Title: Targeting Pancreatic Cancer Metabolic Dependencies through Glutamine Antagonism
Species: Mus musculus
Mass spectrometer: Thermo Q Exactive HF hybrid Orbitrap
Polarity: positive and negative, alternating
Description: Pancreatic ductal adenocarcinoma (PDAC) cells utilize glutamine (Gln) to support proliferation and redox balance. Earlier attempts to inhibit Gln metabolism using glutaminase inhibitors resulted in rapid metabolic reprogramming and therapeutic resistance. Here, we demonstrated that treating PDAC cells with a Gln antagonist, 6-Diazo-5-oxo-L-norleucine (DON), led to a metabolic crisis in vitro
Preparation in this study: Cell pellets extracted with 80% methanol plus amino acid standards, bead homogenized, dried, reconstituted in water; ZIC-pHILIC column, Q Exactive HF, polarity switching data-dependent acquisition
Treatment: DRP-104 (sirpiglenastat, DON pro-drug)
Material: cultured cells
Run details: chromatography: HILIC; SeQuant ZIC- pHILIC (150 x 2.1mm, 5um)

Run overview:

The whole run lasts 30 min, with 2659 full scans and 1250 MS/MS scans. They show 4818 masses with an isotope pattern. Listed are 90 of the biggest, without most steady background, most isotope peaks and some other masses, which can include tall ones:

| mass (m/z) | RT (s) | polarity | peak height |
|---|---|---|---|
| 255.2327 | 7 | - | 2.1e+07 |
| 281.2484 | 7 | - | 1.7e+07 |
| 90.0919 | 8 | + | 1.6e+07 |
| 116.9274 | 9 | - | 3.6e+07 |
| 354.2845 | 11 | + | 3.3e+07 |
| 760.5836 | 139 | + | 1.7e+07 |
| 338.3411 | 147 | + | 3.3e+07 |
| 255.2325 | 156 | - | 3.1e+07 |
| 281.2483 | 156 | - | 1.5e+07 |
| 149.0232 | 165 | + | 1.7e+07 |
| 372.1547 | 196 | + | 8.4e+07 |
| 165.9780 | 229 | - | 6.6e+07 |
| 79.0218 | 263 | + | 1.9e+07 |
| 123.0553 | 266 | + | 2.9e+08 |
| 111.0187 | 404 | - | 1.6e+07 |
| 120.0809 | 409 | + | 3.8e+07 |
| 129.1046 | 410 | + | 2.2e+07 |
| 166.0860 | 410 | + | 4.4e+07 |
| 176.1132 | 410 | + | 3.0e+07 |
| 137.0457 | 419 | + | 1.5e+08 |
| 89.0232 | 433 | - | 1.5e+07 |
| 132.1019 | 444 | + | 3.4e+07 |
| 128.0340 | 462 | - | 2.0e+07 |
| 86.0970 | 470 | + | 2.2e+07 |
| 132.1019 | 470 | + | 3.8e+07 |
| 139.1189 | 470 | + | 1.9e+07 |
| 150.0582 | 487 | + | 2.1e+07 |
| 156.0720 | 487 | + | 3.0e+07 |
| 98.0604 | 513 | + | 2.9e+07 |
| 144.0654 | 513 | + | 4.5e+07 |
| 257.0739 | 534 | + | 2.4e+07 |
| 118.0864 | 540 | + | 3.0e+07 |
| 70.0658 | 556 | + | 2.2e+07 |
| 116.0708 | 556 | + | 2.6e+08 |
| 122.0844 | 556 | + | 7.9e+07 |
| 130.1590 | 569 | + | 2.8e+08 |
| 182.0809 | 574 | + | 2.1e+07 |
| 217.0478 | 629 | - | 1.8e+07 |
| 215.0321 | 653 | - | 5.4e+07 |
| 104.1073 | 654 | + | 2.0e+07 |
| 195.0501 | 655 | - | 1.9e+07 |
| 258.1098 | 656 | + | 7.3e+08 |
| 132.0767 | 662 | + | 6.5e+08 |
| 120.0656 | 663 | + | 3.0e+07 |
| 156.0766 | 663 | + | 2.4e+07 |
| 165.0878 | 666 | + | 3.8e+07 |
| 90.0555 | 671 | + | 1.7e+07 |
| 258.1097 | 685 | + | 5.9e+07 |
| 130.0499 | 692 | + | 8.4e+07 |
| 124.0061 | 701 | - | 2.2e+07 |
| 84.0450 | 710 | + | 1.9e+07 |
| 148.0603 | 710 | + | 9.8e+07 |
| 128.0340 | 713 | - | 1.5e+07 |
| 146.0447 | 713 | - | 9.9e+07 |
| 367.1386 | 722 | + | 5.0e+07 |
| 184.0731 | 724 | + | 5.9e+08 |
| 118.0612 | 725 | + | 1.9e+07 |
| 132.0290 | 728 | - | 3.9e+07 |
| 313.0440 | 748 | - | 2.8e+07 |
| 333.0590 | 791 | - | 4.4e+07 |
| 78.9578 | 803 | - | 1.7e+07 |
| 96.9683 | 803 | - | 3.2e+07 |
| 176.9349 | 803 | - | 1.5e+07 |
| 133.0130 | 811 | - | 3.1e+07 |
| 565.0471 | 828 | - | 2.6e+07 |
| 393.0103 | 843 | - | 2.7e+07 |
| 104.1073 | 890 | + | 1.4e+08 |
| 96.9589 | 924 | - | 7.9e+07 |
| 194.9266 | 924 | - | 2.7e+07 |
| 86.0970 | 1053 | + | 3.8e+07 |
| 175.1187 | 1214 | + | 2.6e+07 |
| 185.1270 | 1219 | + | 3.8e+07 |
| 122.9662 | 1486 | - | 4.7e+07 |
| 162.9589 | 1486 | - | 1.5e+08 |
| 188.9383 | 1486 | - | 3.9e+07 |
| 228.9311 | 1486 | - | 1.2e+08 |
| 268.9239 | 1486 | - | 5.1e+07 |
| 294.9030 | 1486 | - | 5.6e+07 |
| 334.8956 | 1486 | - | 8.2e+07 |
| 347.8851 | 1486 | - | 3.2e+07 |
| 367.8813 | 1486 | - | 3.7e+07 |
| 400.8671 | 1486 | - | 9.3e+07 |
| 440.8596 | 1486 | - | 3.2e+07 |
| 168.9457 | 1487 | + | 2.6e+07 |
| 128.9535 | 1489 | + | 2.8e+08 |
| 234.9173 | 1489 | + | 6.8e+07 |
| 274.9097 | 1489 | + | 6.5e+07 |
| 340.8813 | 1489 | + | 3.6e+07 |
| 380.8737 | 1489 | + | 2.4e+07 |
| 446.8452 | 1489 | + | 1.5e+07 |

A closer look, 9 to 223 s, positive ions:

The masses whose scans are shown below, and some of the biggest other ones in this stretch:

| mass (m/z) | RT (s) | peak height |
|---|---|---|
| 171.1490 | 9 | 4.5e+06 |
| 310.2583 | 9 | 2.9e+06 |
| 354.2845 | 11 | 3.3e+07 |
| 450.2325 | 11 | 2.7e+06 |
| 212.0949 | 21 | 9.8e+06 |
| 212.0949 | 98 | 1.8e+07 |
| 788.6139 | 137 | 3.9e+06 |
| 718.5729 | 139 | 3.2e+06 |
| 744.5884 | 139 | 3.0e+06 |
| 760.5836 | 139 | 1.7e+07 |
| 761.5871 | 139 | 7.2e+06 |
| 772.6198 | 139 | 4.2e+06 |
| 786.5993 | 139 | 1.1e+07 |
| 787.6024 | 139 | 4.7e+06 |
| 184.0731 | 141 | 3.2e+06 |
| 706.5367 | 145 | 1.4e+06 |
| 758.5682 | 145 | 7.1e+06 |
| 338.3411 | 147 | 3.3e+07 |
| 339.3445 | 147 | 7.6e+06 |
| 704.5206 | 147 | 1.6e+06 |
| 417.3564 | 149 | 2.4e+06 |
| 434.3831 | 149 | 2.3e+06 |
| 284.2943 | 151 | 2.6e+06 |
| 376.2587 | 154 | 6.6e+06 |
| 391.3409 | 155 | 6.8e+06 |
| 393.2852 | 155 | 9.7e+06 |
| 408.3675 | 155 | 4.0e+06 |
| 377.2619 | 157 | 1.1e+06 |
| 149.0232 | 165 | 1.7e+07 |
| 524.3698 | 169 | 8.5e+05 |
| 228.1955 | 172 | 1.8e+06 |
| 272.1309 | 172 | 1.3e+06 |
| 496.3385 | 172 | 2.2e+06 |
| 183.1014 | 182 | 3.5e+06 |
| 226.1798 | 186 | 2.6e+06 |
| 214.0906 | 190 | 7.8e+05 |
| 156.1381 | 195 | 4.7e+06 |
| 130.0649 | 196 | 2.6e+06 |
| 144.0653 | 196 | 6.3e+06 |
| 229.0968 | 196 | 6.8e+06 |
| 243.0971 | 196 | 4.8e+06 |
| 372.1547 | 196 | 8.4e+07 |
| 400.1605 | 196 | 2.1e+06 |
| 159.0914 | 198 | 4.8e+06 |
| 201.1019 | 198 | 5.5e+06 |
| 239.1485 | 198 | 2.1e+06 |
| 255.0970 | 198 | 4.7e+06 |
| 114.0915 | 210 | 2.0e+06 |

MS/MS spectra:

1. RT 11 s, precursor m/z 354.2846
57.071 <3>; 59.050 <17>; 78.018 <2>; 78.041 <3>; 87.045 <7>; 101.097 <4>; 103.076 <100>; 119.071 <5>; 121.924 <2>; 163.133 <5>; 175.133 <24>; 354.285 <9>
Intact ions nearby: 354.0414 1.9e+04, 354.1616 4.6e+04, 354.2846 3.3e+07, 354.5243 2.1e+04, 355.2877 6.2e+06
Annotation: Ion C17H40NO6+, likely [M+NH4]+ of C17H36O6; structure open. Likely class: Organooxygen compounds.
Ranked candidates for C17H36O6 [M+NH4]+: CCCCOCCOCCOCOCCOCCOCCCC 42%; not listed 58%
Peak assignments: 59.050 C3H7O+; 87.045 C4H7O2+; 101.097 C6H13O+; 103.076 C5H11O2+; 119.071 C5H11O3+; 163.133 C8H19O3+ loss of C9H21NO3; 175.133 C9H19O3+; 354.285 C17H40NO6+ precursor

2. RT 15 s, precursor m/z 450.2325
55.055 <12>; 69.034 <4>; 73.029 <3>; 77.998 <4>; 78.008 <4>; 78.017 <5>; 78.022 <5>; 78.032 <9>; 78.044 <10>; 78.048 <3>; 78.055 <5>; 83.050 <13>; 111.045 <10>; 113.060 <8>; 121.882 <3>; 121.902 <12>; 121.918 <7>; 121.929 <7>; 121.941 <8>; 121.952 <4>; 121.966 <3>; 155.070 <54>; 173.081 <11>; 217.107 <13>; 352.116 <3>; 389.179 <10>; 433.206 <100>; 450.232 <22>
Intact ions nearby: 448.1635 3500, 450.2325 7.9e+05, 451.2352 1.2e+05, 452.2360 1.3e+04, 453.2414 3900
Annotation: Tentative composition C20H36NO10+. This spectrum alone may not be enough to confirm it.

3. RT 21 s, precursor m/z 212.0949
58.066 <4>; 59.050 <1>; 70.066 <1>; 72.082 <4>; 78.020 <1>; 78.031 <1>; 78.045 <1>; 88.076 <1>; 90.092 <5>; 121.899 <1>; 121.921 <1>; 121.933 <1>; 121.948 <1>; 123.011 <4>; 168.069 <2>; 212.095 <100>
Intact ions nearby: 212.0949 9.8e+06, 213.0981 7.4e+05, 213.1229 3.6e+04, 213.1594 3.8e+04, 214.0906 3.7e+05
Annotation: The ion is C7H18NO4S+.
Peak assignments: 58.066 C3H8N+ loss of C4H10O4S; 59.050 C3H7O+ loss of C4H11NO3S; 70.066 C4H8N+; 72.082 C4H10N+ loss of C3H8O4S; 78.020 CH4NO3+ loss of C6H14OS; 88.076 C4H10NO+ loss of C3H8O3S; 90.092 C4H12NO+ loss of C3H6O3S; 123.011 C3H7O3S+ loss of C4H11NO; 168.069 C5H14NO3S+ loss of C2H4O; 212.095 C7H18NO4S+ precursor

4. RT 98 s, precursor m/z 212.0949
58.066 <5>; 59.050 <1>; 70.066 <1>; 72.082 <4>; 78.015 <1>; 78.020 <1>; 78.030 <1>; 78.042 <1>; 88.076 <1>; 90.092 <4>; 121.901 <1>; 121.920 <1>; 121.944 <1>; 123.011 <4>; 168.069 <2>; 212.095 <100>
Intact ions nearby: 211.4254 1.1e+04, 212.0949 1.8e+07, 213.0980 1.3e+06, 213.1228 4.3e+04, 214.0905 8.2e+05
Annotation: The ion is C7H18NO4S+.
Peak assignments: 58.066 C3H8N+ loss of C4H10O4S; 59.050 C3H7O+ loss of C4H11NO3S; 70.066 C4H8N+; 72.082 C4H10N+ loss of C3H8O4S; 78.020 CH4NO3+ loss of C6H14OS; 88.076 C4H10NO+ loss of C3H8O3S; 90.092 C4H12NO+ loss of C3H6O3S; 123.011 C3H7O3S+ loss of C4H11NO; 168.069 C5H14NO3S+ loss of C2H4O; 212.095 C7H18NO4S+ precursor

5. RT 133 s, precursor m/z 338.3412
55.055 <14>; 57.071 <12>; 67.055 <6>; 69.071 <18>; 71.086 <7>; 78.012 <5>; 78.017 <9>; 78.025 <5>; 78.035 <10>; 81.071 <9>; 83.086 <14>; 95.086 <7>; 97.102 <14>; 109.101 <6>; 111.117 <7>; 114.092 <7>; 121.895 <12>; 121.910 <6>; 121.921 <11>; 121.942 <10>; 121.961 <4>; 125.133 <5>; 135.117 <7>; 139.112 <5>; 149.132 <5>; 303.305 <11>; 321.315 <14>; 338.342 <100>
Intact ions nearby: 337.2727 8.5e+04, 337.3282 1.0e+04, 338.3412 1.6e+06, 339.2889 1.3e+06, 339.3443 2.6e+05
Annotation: Ion C22H44NO+, likely [M+H]+ of C22H43NO; structure open.
Peak assignments: 55.055 C4H7+; 57.071 C4H9+; 67.055 C5H7+; 69.071 C5H9+; 71.086 C5H11+; 81.071 C6H9+; 83.086 C6H11+; 95.086 C7H11+; 97.102 C7H13+; 109.101 C8H13+; 111.117 C8H15+; 114.092 C6H12NO+; 125.133 C9H17+; 135.117 C10H15+; 139.112 C9H15O+ loss of C13H29N; 303.305 C22H39+ loss of H2O + NH3; 338.342 C22H44NO+ precursor

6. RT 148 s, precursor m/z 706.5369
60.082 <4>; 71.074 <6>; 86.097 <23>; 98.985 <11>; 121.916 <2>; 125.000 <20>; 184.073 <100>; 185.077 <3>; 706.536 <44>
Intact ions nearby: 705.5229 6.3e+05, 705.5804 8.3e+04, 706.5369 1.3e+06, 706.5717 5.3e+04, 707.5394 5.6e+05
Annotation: phosphatidylcholine; PC 30:0; C38H76NO8P; [M+H]+.
Peak assignments: 86.097 C5H12N+; 98.985 H4O4P+; 125.000 C2H6O4P+; 184.073 C5H15NO4P+; 706.536 C38H77NO8P+ precursor

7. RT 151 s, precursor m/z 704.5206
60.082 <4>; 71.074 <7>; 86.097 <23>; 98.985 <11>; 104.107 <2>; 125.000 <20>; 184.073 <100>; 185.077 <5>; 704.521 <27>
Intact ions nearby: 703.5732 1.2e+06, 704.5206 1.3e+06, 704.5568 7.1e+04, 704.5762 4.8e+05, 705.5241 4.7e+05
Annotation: Lipid: PC 30:1 (C38H74NO8P, [M+H]+). Only the total of carbons and double bonds is known.
Peak assignments: 60.082 C3H10N+; 86.097 C5H12N+; 98.985 H4O4P+; 125.000 C2H6O4P+; 184.073 C5H15NO4P+; 704.521 C38H75NO8P+ precursor

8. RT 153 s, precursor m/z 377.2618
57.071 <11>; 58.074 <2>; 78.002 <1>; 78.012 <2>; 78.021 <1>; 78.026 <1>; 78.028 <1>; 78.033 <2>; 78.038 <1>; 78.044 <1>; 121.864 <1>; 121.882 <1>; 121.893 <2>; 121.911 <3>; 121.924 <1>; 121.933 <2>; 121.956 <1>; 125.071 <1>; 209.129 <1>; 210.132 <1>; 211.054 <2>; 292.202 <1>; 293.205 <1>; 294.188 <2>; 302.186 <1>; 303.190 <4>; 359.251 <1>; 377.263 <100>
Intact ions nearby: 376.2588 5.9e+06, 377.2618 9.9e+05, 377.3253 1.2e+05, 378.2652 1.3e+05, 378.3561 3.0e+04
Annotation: The ion is C21H34N3O3+. The selected precursor is its M+1 isotope peak.

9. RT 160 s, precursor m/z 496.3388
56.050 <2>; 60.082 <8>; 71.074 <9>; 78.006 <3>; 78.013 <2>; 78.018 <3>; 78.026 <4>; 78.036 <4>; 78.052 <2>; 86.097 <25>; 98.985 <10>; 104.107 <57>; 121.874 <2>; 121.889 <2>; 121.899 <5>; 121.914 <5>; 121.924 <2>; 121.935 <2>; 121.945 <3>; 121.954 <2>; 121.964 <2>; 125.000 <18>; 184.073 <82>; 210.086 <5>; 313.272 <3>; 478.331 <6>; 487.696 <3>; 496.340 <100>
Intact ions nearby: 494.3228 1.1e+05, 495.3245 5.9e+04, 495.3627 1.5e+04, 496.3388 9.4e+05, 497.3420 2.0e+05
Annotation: Fragments are those of a lysophosphatidylcholine. Mass fits LPC 16:0, C24H50NO7P, as [M+H]+.
Peak assignments: 60.082 C3H10N+; 86.097 C5H12N+; 98.985 H4O4P+; 104.107 C5H14NO+; 125.000 C2H6O4P+; 184.073 C5H15NO4P+; 478.331 C24H49NO6P+ loss of H2O; 496.340 C24H51NO7P+ precursor

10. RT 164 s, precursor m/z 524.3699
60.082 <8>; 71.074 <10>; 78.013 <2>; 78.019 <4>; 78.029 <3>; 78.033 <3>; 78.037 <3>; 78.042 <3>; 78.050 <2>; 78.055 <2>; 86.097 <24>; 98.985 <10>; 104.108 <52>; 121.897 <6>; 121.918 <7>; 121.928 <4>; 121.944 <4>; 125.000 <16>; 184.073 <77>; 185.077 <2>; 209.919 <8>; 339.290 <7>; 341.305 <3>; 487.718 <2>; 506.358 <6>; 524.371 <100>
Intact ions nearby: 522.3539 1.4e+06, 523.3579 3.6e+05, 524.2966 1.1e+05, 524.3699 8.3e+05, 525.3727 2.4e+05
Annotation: lysophosphatidylcholine; LPC 18:0; C26H54NO7P; [M+H]+.
Peak assignments: 60.082 C3H10N+; 78.019 CH4NO3+; 78.033 C5H4N+; 86.097 C5H12N+; 98.985 H4O4P+; 104.108 C5H14NO+; 125.000 C2H6O4P+; 184.073 C5H15NO4P+; 339.290 C21H39O3+; 524.371 C26H55NO7P+ precursor

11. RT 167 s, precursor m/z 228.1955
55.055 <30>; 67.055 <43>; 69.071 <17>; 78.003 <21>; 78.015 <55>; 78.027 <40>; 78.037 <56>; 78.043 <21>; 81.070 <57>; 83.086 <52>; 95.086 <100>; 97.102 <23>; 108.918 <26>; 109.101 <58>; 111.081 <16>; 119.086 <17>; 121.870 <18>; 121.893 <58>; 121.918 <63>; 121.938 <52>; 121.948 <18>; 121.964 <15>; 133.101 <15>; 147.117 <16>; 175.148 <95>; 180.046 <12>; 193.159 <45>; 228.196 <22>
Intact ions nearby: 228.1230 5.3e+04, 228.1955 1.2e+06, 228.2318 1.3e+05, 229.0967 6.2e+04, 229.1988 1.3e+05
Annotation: The ion is C13H26NO2+. Likely class: Carboxylic acids and derivatives.
Peak assignments: 55.055 C4H7+ loss of C9H19NO2; 67.055 C5H7+ loss of C8H19NO2; 69.071 C5H9+ loss of C8H17NO2; 81.070 C6H9+ loss of C7H17NO2; 83.086 C6H11+ loss of C7H15NO2; 95.086 C7H11+ loss of C6H15NO2; 97.102 C7H13+ loss of C6H13NO2; 109.101 C8H13+ loss of C5H13NO2; 111.081 C7H11O+ loss of C6H15NO; 119.086 C9H11+; 133.101 C10H13+; 147.117 C11H15+; 175.148 C13H19+ loss of 2 H2O + NH3; 228.196 C13H26NO2+ precursor

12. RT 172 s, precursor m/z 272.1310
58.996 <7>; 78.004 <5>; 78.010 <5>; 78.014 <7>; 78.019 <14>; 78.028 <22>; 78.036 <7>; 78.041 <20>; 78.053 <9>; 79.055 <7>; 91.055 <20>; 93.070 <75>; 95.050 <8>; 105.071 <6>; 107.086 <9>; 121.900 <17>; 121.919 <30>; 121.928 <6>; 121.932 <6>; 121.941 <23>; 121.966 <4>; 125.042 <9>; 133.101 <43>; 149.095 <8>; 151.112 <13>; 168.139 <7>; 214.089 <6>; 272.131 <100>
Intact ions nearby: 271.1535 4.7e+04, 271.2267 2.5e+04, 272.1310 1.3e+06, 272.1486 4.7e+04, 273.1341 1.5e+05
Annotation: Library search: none. No formula scored well.

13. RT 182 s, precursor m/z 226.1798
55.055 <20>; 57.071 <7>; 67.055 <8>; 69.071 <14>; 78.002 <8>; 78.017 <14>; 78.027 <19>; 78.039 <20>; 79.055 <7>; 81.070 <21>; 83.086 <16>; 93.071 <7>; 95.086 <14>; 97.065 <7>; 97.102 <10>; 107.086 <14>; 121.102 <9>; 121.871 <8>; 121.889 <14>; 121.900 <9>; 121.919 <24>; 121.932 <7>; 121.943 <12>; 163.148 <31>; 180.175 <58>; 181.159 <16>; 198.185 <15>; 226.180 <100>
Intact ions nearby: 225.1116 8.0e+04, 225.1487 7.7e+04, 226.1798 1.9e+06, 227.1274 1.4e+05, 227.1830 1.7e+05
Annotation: The ion is C13H24NO2+.
Ranked candidates: 13-amino-13-oxotridecanoic acid, NC(=O)CCCCCCCCCCCC(=O)O as [M+H-H2O]+ (in silico) 8%; 12-cyanododecanoic acid, N#CCCCCCCCCCCCC(=O)O as [M+H]+ 3%; not listed 89%
Peak assignments: 55.055 C4H7+ loss of C9H17NO2; 57.071 C4H9+ loss of C9H15NO2; 67.055 C5H7+ loss of C8H17NO2; 69.071 C5H9+ loss of C8H15NO2; 79.055 C6H7+ loss of C7H17NO2; 81.070 C6H9+ loss of C7H15NO2; 83.086 C6H11+ loss of C7H13NO2; 93.071 C7H9+ loss of C6H15NO2; 95.086 C7H11+ loss of C6H13NO2; 97.065 C6H9O+ loss of C7H15NO; 97.102 C7H13+ loss of C6H11NO2; 107.086 C8H11+ loss of C5H13NO2; 121.102 C9H13+ loss of C4H11NO2; 163.148 C12H19+ loss of CH5NO2; 180.175 C12H22N+ loss of CH2O2; 181.159 C12H21O+ loss of CH3NO; 198.185 C12H24NO+ loss of CO; 226.180 C13H24NO2+ precursor

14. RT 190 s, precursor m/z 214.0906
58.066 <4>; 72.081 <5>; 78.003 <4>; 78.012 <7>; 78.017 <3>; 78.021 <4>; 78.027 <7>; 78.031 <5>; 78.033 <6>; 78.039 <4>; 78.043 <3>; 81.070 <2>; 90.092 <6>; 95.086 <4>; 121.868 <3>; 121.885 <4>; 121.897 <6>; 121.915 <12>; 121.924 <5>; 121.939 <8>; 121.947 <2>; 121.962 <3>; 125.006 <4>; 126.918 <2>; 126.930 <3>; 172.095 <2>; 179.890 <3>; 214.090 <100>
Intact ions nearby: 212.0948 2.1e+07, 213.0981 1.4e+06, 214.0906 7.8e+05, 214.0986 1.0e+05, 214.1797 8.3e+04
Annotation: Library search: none. No formula scored well.

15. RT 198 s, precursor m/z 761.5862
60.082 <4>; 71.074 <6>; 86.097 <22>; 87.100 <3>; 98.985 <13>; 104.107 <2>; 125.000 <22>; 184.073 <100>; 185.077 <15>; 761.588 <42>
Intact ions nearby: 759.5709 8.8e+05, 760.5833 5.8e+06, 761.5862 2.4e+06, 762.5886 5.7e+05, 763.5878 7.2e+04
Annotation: The ion is C42H83NO8P+. Likely class: Glycerophospholipids. The selected precursor is its M+1 isotope peak.

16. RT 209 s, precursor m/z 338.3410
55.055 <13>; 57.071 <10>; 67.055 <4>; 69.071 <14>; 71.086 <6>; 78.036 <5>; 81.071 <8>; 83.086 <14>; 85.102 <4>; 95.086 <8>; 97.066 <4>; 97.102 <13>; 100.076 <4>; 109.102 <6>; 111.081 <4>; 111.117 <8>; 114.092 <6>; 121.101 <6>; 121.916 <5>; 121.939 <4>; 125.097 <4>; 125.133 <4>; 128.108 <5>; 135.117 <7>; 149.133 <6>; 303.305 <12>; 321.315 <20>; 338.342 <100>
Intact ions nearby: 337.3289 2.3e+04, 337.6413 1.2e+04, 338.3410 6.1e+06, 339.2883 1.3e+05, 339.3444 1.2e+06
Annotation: Lipid FA 22:1 amide (C22H43NO, [M+H]+), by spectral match. (fatty acid amide).
Peak assignments: 55.055 C4H7+; 57.071 C4H9+; 67.055 C5H7+; 69.071 C5H9+; 71.086 C5H11+; 81.071 C6H9+; 83.086 C6H11+; 85.102 C6H13+; 95.086 C7H11+; 97.066 C6H9O+; 97.102 C7H13+; 100.076 C5H10NO+; 109.102 C8H13+; 111.081 C7H11O+; 111.117 C8H15+; 114.092 C6H12NO+; 121.101 C9H13+; 125.097 C8H13O+; 125.133 C9H17+; 128.108 C7H14NO+; 135.117 C10H15+; 149.133 C11H17+; 303.305 C22H39+ loss of H2O + NH3; 338.342 C22H44NO+ precursor

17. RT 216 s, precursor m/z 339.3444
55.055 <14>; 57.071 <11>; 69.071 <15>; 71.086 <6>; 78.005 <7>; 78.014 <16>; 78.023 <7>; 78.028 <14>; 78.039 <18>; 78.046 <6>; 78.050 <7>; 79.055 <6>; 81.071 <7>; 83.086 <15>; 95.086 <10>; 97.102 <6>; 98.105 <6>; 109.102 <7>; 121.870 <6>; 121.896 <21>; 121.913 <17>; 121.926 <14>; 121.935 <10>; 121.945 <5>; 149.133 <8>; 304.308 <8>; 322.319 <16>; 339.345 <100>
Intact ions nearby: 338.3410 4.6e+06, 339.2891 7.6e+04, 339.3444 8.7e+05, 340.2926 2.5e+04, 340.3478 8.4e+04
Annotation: The ion is C22H44NO+. The selected precursor is its M+1 isotope peak.

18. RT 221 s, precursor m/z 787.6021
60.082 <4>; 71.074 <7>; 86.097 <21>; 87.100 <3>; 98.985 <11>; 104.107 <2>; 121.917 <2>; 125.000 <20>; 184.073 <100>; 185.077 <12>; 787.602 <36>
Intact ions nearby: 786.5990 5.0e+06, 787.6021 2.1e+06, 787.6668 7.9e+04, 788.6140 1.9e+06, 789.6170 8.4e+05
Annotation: Tentative composition C44H85NO8P+. Likely class: Glycerophospholipids. The selected precursor is its M+1 isotope peak.

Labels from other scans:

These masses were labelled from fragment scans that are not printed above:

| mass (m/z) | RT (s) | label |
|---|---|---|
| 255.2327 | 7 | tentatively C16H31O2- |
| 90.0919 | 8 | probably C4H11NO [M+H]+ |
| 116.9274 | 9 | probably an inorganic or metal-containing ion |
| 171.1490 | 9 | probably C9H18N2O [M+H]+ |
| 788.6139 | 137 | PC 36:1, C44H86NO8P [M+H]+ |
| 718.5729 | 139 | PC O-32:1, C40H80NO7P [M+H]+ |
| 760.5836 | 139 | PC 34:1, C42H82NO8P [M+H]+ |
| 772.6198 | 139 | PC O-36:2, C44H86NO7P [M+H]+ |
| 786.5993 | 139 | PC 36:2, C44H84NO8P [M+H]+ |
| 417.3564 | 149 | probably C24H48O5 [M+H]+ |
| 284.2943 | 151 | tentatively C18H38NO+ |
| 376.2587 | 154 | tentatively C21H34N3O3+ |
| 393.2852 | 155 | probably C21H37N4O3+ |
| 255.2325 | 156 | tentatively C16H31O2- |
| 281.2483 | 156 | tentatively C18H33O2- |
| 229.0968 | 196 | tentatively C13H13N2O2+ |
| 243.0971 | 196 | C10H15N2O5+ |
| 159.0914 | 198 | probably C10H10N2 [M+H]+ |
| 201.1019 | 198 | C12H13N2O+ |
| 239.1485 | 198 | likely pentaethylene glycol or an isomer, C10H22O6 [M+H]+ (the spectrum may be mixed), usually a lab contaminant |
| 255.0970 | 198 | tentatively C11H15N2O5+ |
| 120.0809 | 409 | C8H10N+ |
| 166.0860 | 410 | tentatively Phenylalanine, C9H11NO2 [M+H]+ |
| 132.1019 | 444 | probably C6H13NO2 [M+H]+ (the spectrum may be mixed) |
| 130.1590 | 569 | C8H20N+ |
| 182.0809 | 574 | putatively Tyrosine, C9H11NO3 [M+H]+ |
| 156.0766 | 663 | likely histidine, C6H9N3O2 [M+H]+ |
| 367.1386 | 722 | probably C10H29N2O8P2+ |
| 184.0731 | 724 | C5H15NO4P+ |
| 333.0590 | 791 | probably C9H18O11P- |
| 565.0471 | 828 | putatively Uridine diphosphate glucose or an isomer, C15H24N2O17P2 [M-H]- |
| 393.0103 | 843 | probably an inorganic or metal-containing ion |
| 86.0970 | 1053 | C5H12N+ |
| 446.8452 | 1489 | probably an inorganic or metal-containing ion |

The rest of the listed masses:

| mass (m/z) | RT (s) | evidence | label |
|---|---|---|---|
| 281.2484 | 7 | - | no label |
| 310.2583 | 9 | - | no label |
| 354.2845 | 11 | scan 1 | probably C17H36O6 [M+NH4]+ |
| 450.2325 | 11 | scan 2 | tentatively C20H36NO10+ |
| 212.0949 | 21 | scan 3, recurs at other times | C7H18NO4S+ (perhaps background, or a peak's tail) |
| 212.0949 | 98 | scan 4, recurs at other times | C7H18NO4S+ (perhaps background, or a peak's tail) |
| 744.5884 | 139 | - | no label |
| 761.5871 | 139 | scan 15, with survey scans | probably an isotope peak of 760.5836 |
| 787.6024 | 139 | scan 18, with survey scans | probably an isotope peak of 786.5993 |
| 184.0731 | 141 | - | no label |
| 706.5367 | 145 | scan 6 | PC 30:0, C38H76NO8P [M+H]+ |
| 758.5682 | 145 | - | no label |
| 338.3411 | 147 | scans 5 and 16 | putatively FA 22:1 amide, C22H43NO [M+H]+, usually a lab contaminant |
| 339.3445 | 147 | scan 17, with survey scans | probably an isotope peak of 338.3411 |
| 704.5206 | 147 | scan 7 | PC 30:1, C38H74NO8P [M+H]+ |
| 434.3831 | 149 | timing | probably [M+NH4]+ of the molecule that gives 417.3564 (C24H48O5) |
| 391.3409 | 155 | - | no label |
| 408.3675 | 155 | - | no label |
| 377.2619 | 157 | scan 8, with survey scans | probably an isotope peak of 376.2587 |
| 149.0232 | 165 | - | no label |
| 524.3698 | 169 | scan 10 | LPC 18:0, C26H54NO7P [M+H]+ |
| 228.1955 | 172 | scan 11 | C13H26NO2+ |
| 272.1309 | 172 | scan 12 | no label |
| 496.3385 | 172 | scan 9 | LPC 16:0, C24H50NO7P [M+H]+ |
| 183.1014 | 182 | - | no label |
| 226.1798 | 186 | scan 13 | C13H24NO2+ |
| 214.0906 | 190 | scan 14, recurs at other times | no label (perhaps background, or a peak's tail) |
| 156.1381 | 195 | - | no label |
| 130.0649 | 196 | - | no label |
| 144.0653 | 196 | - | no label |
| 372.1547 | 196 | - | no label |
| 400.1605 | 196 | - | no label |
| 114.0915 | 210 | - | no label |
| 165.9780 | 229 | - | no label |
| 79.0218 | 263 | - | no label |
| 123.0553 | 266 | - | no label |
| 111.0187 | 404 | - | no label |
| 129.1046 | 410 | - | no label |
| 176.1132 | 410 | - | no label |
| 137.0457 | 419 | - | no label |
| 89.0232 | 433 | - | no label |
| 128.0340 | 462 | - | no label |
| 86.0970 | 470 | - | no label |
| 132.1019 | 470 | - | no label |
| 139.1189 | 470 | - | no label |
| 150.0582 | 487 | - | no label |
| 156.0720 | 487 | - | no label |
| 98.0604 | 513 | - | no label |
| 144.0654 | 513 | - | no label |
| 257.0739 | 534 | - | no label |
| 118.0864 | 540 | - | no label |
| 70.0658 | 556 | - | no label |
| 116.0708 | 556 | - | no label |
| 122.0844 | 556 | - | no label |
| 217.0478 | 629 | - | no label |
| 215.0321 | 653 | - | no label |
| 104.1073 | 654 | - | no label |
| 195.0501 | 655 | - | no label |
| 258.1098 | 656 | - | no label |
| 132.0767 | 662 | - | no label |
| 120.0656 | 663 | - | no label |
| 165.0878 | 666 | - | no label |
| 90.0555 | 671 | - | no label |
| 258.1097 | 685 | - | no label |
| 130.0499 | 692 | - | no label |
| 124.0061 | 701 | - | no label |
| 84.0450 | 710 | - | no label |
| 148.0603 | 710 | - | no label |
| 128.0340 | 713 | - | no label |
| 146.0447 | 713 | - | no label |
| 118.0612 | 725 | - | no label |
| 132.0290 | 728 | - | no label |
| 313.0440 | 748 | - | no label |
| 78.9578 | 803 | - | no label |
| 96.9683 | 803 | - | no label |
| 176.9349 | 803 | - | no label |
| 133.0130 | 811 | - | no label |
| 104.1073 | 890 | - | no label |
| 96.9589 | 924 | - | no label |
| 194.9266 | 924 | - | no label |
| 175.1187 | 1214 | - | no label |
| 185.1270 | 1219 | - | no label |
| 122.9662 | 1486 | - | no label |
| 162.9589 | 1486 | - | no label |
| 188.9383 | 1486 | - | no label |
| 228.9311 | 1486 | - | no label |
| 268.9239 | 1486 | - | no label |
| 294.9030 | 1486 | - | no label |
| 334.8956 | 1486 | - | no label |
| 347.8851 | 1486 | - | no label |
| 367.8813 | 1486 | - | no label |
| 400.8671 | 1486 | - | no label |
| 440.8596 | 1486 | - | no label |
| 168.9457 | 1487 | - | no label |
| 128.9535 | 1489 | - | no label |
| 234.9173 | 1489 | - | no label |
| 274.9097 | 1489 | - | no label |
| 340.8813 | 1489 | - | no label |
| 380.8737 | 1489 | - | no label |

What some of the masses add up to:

- At 149 s, 2 masses probably come from one molecule, C24H48O5: 417.3564 [M+H]+ and 434.3831 [M+NH4]+.